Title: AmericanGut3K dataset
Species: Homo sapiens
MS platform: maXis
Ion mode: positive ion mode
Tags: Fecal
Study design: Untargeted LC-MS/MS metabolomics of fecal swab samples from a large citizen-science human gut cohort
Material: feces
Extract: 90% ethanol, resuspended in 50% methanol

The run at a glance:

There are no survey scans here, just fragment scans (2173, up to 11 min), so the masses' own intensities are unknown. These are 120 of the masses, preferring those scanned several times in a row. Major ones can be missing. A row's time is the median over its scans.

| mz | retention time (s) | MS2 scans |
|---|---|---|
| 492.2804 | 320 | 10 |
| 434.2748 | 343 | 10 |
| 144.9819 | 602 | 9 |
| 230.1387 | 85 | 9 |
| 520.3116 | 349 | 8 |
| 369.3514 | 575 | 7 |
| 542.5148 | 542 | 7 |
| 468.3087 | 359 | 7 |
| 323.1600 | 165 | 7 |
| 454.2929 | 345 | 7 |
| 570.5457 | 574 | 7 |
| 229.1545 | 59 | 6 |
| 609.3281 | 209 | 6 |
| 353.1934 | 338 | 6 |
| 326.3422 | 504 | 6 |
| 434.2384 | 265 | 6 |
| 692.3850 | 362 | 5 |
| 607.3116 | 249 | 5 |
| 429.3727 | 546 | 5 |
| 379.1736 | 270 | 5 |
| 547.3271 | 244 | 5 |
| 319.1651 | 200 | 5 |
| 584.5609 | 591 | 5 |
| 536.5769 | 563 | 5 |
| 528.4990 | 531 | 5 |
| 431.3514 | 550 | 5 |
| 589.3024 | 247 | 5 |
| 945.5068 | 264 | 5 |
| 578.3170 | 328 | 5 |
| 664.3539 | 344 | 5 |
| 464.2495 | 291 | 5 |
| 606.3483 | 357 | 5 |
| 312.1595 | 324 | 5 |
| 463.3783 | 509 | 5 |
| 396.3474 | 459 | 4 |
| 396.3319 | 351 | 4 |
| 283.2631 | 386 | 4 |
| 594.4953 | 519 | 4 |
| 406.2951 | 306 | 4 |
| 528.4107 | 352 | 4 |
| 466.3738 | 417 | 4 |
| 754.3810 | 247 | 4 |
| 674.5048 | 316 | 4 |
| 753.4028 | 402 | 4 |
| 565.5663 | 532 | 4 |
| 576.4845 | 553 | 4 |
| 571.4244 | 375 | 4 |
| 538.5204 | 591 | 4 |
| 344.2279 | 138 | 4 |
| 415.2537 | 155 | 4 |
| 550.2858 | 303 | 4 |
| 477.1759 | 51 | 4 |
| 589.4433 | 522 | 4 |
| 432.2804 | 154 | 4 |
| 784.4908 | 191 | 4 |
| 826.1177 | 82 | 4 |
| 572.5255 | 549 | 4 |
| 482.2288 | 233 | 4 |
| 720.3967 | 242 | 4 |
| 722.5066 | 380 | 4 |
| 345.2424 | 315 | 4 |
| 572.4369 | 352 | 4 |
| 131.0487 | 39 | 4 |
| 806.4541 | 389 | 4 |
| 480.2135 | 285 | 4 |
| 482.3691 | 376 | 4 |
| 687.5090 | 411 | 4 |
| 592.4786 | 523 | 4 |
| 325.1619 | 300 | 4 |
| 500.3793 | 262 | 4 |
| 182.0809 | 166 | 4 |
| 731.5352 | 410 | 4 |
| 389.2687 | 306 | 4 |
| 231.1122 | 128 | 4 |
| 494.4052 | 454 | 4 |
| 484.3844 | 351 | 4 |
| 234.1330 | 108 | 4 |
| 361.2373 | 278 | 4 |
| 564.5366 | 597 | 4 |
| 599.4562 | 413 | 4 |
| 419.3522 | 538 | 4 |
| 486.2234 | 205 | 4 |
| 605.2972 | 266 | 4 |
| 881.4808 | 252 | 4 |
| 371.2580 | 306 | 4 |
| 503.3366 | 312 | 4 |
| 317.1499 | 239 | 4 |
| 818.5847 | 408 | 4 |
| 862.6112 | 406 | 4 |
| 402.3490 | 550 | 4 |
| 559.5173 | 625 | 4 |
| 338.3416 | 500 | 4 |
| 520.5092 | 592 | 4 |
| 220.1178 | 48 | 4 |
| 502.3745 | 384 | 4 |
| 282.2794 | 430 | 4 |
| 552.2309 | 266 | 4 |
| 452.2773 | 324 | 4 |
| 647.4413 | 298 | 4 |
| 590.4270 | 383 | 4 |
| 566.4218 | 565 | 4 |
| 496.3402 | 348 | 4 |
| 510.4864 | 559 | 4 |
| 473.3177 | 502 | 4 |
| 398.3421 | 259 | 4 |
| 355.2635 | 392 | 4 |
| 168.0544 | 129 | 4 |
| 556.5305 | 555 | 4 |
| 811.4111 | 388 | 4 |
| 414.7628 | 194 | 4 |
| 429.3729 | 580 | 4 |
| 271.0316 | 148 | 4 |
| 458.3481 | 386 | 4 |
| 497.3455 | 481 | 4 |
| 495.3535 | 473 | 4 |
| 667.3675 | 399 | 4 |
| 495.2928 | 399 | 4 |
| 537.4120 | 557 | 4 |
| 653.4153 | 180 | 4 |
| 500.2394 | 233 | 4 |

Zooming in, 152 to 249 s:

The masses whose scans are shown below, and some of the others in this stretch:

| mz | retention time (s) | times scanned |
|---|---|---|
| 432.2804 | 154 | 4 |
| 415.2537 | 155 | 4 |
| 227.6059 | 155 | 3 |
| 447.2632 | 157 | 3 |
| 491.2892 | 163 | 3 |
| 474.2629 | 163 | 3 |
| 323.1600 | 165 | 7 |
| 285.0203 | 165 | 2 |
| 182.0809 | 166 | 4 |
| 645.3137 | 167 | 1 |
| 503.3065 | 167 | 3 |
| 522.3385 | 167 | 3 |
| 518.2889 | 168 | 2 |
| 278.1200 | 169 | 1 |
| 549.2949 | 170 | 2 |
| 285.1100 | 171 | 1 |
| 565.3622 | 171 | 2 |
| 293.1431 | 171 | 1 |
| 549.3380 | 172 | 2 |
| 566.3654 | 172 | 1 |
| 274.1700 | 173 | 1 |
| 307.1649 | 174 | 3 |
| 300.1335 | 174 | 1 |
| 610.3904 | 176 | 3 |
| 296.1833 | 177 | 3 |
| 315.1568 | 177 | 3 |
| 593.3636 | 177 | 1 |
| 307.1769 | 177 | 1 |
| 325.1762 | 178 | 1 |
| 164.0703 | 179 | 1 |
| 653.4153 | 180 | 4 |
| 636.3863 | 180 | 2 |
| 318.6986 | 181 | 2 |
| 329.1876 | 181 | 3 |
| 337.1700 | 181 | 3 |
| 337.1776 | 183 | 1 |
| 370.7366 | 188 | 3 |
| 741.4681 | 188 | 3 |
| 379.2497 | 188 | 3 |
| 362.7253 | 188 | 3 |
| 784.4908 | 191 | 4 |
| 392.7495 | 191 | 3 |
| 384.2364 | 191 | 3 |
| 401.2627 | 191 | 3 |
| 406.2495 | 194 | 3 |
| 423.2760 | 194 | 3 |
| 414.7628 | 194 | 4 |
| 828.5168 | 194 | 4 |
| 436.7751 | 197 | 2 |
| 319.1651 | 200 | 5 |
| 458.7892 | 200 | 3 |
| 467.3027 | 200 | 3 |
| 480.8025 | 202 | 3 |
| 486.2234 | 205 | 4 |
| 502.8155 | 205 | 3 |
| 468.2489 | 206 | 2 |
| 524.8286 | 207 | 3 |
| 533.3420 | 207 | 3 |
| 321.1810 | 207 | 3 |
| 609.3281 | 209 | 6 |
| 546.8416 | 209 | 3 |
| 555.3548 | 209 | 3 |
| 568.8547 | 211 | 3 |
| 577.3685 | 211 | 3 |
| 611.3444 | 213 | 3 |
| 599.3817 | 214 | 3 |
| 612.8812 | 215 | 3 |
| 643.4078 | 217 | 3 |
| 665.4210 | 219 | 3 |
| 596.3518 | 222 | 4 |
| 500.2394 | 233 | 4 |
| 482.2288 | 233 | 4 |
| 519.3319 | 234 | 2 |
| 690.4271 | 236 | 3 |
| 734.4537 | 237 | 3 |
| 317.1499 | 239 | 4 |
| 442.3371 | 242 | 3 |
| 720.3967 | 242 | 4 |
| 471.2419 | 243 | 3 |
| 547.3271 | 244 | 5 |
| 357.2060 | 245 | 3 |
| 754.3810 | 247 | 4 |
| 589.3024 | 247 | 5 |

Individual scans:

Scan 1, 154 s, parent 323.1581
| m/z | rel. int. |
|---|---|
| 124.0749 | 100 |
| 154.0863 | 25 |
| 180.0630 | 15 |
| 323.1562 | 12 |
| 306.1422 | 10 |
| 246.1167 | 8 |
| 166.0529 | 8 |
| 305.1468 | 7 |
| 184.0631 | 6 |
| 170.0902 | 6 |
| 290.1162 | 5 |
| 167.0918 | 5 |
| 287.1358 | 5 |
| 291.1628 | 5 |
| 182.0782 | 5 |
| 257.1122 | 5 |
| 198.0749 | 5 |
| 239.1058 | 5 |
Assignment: Ion C14H24N2NaO5+, likely [M+Na]+ of C14H24N2O5; structure open. Another ion of the same compound would help confirm this.
Annotated peaks:
m/z 124.0749 C7H10NO+
m/z 154.0863 C8H12NO2+
m/z 167.0918 C6H15O5+
m/z 180.0630 C7H11NNaO3+
m/z 182.0782 C7H13NNaO3+
m/z 198.0749 C9H12NO4+
m/z 257.1122 C11H17N2O5+ (loss of C3H7Na)
m/z 305.1468 C14H22N2NaO4+ (loss of H2O)
m/z 323.1562 C14H24N2NaO5+ precursor

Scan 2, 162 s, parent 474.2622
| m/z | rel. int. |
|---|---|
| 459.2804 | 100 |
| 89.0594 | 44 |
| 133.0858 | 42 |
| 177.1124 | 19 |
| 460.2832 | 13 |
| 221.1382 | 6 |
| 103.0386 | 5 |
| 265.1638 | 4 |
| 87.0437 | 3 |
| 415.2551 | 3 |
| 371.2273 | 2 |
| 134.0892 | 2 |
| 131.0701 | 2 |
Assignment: By mass alone: 133.0858 C6H13O3+, 89.0594 C4H9O2+. Possible markers: 133.0858 (polyethylene glycol unit), 89.0594 (polyethylene glycol unit). No confident formula. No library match.

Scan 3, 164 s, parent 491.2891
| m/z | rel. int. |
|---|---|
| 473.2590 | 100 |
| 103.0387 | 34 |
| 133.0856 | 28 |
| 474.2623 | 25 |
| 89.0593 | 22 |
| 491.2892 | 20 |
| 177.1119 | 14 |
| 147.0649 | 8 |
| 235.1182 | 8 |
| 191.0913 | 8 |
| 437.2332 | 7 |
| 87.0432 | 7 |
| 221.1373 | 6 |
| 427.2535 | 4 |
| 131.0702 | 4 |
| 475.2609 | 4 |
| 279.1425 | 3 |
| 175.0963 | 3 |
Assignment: By mass alone: 147.0649 C6H11O4+, 133.0856 C6H13O3+, 103.0387 C4H7O3+, 89.0593 C4H9O2+. Possible markers: 133.0856 (polyethylene glycol unit), 89.0593 (polyethylene glycol unit). No confident formula. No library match.

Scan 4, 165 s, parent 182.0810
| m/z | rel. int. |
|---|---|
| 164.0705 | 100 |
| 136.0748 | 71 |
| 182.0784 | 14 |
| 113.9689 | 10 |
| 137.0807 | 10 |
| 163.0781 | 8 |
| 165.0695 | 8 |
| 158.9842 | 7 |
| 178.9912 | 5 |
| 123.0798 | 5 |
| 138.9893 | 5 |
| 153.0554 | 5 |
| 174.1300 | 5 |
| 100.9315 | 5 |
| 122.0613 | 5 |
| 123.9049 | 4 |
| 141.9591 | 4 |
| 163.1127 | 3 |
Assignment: Ion C9H12NO3+, likely [M+H]+ of C9H11NO3; structure open. This scan alone may not settle the call.
Possible structures for C9H11NO3 [M+H]+ (probability):
0.12 Tyrosine, NC(Cc1ccc(O)cc1)C(=O)O
0.88 other
Annotated peaks:
m/z 123.0798 C8H11O+ (loss of CHNO2)
m/z 136.0748 C8H10NO+ (loss of CH2O2)
m/z 164.0705 C9H10NO2+ (loss of H2O)

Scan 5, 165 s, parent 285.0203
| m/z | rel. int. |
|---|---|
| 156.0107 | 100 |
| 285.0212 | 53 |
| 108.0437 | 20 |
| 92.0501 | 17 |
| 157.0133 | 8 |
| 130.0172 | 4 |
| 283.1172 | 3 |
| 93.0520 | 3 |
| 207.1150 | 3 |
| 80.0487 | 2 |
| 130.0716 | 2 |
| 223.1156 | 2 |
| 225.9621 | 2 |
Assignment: Likely Sulfachloropyridazine, Nc1ccc(S(=O)(=O)Nc2ccc(Cl)nn2)cc1 or a close isomer (C10H9ClN4O2S, [M+H]+). Class: Benzene and substituted derivatives. This scan alone may not settle the call.
Annotated peaks:
m/z 92.0501 C6H6N+
m/z 108.0437 C6H6NO+
m/z 156.0107 C6H6NO2S+
m/z 285.0212 C10H10ClN4O2S+ precursor

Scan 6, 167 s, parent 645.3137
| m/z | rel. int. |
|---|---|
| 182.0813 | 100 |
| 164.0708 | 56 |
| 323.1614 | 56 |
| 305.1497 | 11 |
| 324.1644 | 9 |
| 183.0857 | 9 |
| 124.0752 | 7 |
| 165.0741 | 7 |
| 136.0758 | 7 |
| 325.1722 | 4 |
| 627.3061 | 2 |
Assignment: Possibly a dimer of the ion at 323.1614. By mass alone: 136.0758 C8H10NO+, 124.0752 C7H10NO+. No confident formula. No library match.

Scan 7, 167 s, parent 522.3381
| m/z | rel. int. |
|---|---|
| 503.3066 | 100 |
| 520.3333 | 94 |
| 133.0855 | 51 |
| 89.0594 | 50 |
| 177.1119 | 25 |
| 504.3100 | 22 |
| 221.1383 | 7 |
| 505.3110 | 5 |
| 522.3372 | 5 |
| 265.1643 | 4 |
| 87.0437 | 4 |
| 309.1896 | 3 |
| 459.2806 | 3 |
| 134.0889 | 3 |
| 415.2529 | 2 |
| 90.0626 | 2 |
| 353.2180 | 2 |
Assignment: By mass alone: 133.0855 C6H13O3+, 89.0594 C4H9O2+. Possible markers: 133.0855 (polyethylene glycol unit), 89.0594 (polyethylene glycol unit). No confident formula. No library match.

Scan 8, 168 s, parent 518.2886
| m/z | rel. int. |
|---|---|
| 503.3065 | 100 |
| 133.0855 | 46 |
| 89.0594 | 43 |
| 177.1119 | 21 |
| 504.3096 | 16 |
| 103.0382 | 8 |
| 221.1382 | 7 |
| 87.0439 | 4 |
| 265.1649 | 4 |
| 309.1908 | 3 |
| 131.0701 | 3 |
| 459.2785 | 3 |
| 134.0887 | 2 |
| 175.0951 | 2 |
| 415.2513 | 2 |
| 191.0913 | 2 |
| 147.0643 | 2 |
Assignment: By mass alone: 133.0855 C6H13O3+, 103.0382 C4H7O3+, 89.0594 C4H9O2+. Possible markers: 133.0855 (polyethylene glycol unit), 89.0594 (polyethylene glycol unit). No confident formula. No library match.

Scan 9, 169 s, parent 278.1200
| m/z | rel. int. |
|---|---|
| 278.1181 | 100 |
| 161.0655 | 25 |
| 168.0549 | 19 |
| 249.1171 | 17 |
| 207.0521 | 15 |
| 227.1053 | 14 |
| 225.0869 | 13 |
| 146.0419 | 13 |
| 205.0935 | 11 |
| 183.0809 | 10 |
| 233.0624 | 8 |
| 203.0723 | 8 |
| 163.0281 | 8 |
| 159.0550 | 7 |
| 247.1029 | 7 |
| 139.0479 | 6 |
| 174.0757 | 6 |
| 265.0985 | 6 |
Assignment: Neutral losses: C2H7N to 233.0624. No confident formula. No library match.

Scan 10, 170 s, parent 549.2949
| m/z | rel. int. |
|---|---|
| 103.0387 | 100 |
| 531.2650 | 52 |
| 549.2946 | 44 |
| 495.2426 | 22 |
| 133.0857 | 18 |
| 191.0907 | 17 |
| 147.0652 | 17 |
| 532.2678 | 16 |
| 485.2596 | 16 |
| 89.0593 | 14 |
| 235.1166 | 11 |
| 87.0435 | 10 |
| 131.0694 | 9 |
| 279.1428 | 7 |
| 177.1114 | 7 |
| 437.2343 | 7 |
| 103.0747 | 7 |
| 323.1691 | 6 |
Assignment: By mass alone: 133.0857 C6H13O3+, 103.0387 C4H7O3+, 89.0593 C4H9O2+, 87.0435 C4H7O2+. Possible markers: 133.0857 (polyethylene glycol unit). No confident formula. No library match.

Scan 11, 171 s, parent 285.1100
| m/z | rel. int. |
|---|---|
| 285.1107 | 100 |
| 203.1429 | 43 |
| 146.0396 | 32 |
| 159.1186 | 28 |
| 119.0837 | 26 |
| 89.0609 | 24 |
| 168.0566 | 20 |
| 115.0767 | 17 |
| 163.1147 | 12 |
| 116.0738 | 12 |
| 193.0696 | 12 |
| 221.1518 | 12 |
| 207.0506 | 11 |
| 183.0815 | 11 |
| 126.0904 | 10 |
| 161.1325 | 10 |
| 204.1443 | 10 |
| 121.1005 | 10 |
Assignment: Ion formula probably C15H18NaO4+. This scan alone may not settle the call.

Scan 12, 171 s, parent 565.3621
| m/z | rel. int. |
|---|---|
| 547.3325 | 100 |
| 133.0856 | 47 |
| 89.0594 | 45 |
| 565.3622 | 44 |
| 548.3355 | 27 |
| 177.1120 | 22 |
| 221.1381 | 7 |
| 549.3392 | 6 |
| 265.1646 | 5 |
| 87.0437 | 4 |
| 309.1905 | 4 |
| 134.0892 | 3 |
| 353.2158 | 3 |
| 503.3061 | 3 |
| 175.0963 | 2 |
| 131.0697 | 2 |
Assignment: By mass alone: 133.0856 C6H13O3+, 89.0594 C4H9O2+. Possible markers: 133.0856 (polyethylene glycol unit), 89.0594 (polyethylene glycol unit). No confident formula. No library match.

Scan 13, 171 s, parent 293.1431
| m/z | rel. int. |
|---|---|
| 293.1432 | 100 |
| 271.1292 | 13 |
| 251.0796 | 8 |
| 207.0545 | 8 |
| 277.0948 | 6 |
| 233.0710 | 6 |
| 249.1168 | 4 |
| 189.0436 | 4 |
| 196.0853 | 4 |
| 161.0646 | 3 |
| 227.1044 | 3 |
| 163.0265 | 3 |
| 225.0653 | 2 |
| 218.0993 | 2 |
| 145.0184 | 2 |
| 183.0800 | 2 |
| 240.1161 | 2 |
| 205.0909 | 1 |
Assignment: Probably not a sample metabolite as such: calcium adduct ion, CaC15H25O3+.

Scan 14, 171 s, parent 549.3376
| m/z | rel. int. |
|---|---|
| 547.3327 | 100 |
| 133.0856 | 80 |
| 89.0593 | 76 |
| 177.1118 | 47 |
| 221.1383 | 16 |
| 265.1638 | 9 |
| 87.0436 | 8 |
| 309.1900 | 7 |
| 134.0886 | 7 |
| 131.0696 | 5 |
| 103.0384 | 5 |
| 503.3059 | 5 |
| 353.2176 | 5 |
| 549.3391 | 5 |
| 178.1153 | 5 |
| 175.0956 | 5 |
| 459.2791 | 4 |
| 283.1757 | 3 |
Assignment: By mass alone: 133.0856 C6H13O3+, 131.0696 C6H11O3+, 103.0384 C4H7O3+, 89.0593 C4H9O2+, 87.0436 C4H7O2+. Possible markers: 133.0856 (polyethylene glycol unit), 89.0593 (polyethylene glycol unit). No confident formula. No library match.

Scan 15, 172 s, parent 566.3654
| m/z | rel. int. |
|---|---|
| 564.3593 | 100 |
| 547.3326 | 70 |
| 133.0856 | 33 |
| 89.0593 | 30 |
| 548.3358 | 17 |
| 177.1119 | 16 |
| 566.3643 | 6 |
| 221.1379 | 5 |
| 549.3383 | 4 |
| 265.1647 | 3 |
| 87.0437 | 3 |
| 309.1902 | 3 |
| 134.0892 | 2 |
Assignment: By mass alone: 133.0856 C6H13O3+, 89.0593 C4H9O2+. Possible markers: 133.0856 (polyethylene glycol unit), 89.0593 (polyethylene glycol unit). No confident formula. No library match.

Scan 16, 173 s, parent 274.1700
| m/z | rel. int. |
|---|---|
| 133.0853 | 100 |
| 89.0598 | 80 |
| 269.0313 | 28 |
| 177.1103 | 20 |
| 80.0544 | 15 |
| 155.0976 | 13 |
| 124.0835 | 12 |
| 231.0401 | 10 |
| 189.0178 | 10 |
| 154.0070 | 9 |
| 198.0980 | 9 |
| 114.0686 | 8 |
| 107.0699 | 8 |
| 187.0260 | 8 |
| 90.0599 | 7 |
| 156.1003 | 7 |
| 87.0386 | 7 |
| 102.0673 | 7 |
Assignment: No confident formula. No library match.

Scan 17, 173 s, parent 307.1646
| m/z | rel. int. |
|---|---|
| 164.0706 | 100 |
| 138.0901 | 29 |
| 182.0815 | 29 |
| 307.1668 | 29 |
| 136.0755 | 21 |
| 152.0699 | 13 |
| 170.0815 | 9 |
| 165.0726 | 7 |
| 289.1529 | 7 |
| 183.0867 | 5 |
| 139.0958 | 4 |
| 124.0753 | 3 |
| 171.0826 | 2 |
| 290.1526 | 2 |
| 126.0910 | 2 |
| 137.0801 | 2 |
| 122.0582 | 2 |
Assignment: Composition C16H23N2O4+; not identified further.
Annotated peaks:
m/z 136.0755 C8H10NO+
m/z 138.0901 C8H12NO+
m/z 152.0699 C8H10NO2+
m/z 164.0706 C9H10NO2+
m/z 170.0815 C8H12NO3+
m/z 182.0815 C9H12NO3+
m/z 289.1529 C16H21N2O3+ (loss of H2O)

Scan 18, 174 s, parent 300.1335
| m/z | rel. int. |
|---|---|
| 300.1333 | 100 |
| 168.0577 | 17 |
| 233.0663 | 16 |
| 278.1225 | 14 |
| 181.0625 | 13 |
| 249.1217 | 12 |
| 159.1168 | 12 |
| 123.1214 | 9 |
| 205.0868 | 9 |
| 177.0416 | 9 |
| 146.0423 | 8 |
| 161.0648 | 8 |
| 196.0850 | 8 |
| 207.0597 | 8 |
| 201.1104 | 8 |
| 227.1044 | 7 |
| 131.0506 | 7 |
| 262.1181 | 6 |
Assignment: Ion formula probably C16H18N3O3+. This scan alone may not settle the call.

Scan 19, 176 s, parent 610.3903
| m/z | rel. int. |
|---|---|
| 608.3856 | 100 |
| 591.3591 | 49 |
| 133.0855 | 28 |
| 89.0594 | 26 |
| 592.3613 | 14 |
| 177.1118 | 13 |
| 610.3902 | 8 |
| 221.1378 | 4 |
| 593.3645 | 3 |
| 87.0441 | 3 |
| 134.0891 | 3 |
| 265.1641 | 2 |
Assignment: By mass alone: 133.0855 C6H13O3+, 89.0594 C4H9O2+. Possible markers: 133.0855 (polyethylene glycol unit), 89.0594 (polyethylene glycol unit). No confident formula. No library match.

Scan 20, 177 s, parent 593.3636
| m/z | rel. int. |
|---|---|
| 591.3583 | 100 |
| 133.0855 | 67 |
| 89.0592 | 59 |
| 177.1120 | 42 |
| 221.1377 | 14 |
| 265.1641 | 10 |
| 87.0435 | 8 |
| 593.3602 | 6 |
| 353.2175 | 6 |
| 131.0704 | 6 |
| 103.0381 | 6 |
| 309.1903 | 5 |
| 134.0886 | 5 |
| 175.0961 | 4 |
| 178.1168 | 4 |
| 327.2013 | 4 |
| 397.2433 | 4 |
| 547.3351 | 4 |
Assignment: By mass alone: 133.0855 C6H13O3+, 131.0704 C6H11O3+, 103.0381 C4H7O3+, 89.0592 C4H9O2+, 87.0435 C4H7O2+. Possible markers: 133.0855 (polyethylene glycol unit), 89.0592 (polyethylene glycol unit). No confident formula. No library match.

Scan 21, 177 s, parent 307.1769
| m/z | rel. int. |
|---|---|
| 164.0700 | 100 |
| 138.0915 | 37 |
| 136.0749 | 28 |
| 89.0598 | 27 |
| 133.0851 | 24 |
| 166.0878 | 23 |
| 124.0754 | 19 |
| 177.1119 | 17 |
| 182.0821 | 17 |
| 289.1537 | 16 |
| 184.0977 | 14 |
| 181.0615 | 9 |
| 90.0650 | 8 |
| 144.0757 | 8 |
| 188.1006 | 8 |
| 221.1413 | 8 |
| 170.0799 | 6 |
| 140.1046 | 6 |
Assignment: By mass alone: 138.0915 C8H12NO+, 124.0754 C7H10NO+, 89.0598 C4H9O2+. Possible markers: 89.0598 (polyethylene glycol unit). Tentative formulas, best first: C15H23N4O3+ 0.08. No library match.

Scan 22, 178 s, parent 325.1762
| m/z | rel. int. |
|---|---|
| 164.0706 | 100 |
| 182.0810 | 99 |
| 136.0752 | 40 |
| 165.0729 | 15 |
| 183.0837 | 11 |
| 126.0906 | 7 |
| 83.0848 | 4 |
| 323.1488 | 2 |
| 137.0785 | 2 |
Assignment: Ion formula probably C16H25N2O5+. Another ion of the same compound would help confirm this.
Annotated peaks:
m/z 126.0906 C7H12NO+
m/z 136.0752 C8H10NO+
m/z 164.0706 C9H10NO2+
m/z 182.0810 C9H12NO3+

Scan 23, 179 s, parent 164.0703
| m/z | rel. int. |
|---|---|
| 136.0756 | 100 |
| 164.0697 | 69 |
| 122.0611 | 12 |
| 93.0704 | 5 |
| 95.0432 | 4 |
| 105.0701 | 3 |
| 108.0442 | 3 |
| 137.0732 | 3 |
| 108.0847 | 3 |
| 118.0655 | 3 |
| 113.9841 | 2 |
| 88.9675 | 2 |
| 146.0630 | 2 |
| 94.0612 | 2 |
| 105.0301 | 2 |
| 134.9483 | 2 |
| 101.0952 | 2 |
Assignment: Ion C9H10NO2+, likely [M+H]+ of C9H9NO2; structure open. This scan alone may not settle the call.
Possible structures for C9H9NO2 [M+H]+ (probability):
0.23 1-methyl-6,7-dihydroindole-2,3-dione, CN1C(=O)C(=O)C2=C1CCC=C2
0.05 7-amino-2,3-dihydro-1-benzofuran-4-carbaldehyde, Nc1ccc(C=O)c2c1OCC2
0.03 1-methyl-4,5-dihydroindole-2,3-dione, CN1C(=O)C(=O)C2=C1C=CCC2
0.69 other
Annotated peaks:
m/z 93.0704 C7H9+ (loss of C2HNO2)
m/z 136.0756 C8H10NO+ (loss of CO)
m/z 164.0697 C9H10NO2+ precursor

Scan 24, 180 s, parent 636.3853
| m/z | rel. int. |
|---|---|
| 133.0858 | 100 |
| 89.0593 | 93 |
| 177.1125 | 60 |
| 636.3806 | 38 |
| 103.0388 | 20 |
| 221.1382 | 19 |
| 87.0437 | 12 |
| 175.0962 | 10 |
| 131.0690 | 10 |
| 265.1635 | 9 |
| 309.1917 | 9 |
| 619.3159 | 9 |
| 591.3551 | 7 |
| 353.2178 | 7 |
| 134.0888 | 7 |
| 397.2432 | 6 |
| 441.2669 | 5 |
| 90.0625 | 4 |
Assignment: By mass alone: 133.0858 C6H13O3+, 103.0388 C4H7O3+, 89.0593 C4H9O2+, 87.0437 C4H7O2+. Possible markers: 133.0858 (polyethylene glycol unit), 89.0593 (polyethylene glycol unit). No confident formula. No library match.

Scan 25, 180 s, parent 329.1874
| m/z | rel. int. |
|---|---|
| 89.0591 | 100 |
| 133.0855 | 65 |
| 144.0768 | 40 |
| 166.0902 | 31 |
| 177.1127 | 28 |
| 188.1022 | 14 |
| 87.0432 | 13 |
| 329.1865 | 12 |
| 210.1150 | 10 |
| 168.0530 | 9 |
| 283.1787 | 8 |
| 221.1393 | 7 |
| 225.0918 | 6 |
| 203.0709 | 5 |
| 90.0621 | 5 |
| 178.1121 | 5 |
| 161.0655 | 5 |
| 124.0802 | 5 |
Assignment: Ion formula probably C19H25N2O3+. This scan alone may not settle the call.
Annotated peaks:
m/z 87.0432 C4H7O2+
m/z 283.1787 C18H23N2O+ (loss of CH2O2)
m/z 329.1865 C19H25N2O3+ precursor

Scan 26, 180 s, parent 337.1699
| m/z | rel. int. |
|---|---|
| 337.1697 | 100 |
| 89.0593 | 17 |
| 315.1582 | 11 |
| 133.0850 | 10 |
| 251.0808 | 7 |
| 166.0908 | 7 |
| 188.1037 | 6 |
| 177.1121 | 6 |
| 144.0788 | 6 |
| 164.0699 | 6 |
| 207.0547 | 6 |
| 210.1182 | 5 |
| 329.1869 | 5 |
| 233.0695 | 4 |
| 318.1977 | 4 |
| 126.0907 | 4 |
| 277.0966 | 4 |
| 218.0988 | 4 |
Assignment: By mass alone: 126.0907 C7H12NO+, 89.0593 C4H9O2+. Possible markers: 89.0593 (polyethylene glycol unit). No confident formula. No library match.

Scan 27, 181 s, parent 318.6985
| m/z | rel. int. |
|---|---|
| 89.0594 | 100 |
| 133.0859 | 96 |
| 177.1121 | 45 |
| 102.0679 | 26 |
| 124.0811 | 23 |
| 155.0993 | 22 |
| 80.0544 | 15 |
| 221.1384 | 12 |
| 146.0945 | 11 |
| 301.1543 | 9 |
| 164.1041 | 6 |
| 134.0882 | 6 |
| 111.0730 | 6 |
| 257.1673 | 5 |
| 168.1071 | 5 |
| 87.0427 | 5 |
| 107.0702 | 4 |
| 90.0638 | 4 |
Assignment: By mass alone: 89.0594 C4H9O2+. Possible markers: 89.0594 (polyethylene glycol unit). No confident formula. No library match.

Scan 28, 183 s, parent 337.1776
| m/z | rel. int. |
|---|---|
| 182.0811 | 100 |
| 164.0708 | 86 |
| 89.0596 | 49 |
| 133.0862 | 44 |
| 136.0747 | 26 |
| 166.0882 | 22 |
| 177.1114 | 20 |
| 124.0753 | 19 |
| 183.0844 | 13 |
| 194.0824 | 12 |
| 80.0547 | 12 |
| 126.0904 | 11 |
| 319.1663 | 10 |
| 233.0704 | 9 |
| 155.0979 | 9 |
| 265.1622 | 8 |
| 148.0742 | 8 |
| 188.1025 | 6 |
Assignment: By mass alone: 133.0862 C6H13O3+, 124.0753 C7H10NO+, 89.0596 C4H9O2+. Possible markers: 133.0862 (polyethylene glycol unit), 89.0596 (polyethylene glycol unit). No confident formula. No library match.

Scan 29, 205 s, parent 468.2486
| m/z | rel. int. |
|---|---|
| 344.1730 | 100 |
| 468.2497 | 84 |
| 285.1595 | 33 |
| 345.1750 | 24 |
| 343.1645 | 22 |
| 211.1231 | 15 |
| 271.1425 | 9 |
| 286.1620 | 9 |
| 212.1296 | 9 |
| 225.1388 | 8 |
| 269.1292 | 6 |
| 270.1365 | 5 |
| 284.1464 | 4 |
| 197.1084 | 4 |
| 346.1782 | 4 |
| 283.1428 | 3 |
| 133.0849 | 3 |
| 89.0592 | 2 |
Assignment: Composition C26H34N3O5+; not identified further. May be an in-source fragment.
Annotated peaks:
m/z 211.1231 C14H15N2+
m/z 225.1388 C15H17N2+
m/z 271.1425 C16H19N2O2+
m/z 285.1595 C17H21N2O2+
m/z 343.1645 C19H23N2O4+
m/z 344.1730 C19H24N2O4+•
m/z 468.2497 C26H34N3O5+ precursor

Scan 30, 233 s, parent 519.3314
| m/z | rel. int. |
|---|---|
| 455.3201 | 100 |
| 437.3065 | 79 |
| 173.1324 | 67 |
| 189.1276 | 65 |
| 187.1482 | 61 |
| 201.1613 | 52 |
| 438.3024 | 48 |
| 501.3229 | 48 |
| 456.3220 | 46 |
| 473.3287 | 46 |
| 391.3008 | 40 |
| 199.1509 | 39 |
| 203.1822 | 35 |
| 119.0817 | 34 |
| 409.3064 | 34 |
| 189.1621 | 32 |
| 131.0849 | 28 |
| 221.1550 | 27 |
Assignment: Composition C30H47O7+; not identified further. This scan alone may not settle the call.

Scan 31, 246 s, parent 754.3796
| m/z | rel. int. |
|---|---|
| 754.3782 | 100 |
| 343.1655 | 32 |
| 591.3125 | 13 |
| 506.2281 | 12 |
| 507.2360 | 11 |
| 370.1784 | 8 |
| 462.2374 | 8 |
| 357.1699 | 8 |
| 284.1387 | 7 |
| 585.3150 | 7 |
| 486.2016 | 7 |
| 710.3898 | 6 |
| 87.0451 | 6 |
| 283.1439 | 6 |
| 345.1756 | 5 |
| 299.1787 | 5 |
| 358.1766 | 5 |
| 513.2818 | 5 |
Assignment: Neutral losses: CO2 to 710.3898. No confident formula. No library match.

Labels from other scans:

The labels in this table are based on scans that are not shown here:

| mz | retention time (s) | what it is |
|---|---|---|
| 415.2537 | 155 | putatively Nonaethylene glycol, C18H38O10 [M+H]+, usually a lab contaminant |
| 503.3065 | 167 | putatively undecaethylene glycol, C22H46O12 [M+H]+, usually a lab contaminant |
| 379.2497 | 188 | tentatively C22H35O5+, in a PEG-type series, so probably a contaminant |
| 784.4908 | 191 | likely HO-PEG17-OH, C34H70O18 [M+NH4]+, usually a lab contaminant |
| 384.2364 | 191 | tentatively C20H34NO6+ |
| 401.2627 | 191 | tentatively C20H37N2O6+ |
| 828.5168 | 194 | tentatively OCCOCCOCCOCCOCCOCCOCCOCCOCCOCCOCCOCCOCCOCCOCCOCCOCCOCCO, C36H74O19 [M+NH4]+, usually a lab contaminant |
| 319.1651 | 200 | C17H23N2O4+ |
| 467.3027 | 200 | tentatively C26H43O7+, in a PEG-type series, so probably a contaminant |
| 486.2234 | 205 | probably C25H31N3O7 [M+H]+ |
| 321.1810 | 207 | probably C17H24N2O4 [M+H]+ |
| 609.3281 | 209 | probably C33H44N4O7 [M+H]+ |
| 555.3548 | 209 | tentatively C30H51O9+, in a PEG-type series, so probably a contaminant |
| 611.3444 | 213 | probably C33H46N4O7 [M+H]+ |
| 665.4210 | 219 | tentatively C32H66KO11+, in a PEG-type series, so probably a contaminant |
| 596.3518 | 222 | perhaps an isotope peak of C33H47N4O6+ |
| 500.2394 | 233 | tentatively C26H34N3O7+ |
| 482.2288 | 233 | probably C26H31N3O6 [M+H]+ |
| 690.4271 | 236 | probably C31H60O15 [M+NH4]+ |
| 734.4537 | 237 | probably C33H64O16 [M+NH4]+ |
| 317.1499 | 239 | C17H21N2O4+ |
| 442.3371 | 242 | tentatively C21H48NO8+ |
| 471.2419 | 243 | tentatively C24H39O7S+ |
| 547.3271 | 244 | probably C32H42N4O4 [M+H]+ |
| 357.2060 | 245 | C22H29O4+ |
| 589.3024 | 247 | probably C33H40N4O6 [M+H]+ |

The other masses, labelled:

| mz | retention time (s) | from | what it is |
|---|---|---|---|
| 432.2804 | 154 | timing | probably [M+NH4]+ of the molecule that gives 415.2537 (putatively Nonaethylene glycol), usually a lab contaminant |
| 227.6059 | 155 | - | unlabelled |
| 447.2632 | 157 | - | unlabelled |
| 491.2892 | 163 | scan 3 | unlabelled |
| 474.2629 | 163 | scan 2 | unlabelled |
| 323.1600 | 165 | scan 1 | probably C14H24N2O5 [M+Na]+ |
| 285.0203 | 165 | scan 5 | likely Sulfachloropyridazine or an isomer, C10H9ClN4O2S [M+H]+, often an added standard |
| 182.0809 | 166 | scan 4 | probably C9H11NO3 [M+H]+ |
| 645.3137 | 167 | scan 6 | unlabelled |
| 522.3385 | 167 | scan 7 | unlabelled |
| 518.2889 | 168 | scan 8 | unlabelled |
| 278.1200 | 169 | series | likely an ethoxylated polymer, one of a series with steps of C2H4O |
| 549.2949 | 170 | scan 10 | unlabelled |
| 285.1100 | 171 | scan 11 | tentatively C15H18NaO4+ |
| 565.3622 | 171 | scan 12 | unlabelled |
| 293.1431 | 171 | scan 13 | probably a calcium adduct ion |
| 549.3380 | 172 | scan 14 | unlabelled |
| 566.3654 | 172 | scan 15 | unlabelled |
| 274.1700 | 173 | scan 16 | unlabelled |
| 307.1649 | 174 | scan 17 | C16H23N2O4+ |
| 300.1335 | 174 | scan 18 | tentatively C16H18N3O3+ |
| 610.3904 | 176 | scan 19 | unlabelled |
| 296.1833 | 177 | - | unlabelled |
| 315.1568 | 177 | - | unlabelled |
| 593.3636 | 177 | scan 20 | unlabelled |
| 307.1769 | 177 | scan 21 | unlabelled |
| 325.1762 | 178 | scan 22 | tentatively C16H25N2O5+ |
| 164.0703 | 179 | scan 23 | probably C9H9NO2 [M+H]+ |
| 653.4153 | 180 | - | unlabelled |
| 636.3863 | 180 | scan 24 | unlabelled |
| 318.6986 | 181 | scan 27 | unlabelled |
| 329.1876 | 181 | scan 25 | tentatively C19H25N2O3+ |
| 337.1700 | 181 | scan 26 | unlabelled |
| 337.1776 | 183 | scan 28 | unlabelled |
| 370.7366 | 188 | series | likely an ethoxylated polymer, one of a series with steps of C2H4O |
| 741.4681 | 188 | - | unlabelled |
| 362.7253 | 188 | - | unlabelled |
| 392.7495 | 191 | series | likely an ethoxylated polymer, one of a series with steps of C2H4O |
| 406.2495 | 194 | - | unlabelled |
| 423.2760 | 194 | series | likely an ethoxylated polymer, one of a series with steps of C2H4O |
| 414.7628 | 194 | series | likely an ethoxylated polymer, one of a series with steps of C2H4O |
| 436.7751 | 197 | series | likely an ethoxylated polymer, one of a series with steps of C2H4O |
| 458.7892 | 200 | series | likely an ethoxylated polymer, one of a series with steps of C2H4O |
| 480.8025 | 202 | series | likely an ethoxylated polymer, one of a series with steps of C2H4O |
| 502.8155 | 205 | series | likely an ethoxylated polymer, one of a series with steps of C2H4O |
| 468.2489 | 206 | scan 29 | probably C26H34N3O5+ |
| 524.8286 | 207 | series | likely an ethoxylated polymer, one of a series with steps of C2H4O |
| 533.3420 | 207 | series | likely an ethoxylated polymer, one of a series with steps of C2H4O |
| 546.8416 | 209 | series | likely an ethoxylated polymer, one of a series with steps of C2H4O |
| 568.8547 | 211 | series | likely an ethoxylated polymer, one of a series with steps of C2H4O |
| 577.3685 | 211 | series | likely an ethoxylated polymer, one of a series with steps of C2H4O |
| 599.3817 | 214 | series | likely an ethoxylated polymer, one of a series with steps of C2H4O |
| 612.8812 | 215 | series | likely an ethoxylated polymer, one of a series with steps of C2H4O |
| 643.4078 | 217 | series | likely an ethoxylated polymer, one of a series with steps of C2H4O |
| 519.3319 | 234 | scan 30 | probably C30H47O7+ |
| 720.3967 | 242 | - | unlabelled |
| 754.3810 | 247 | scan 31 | unlabelled |

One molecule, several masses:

- At 155 s, 2 masses probably come from one molecule, putatively Nonaethylene glycol (C18H38O10), usually a lab contaminant: 415.2537 [M+H]+ and 432.2804 [M+NH4]+.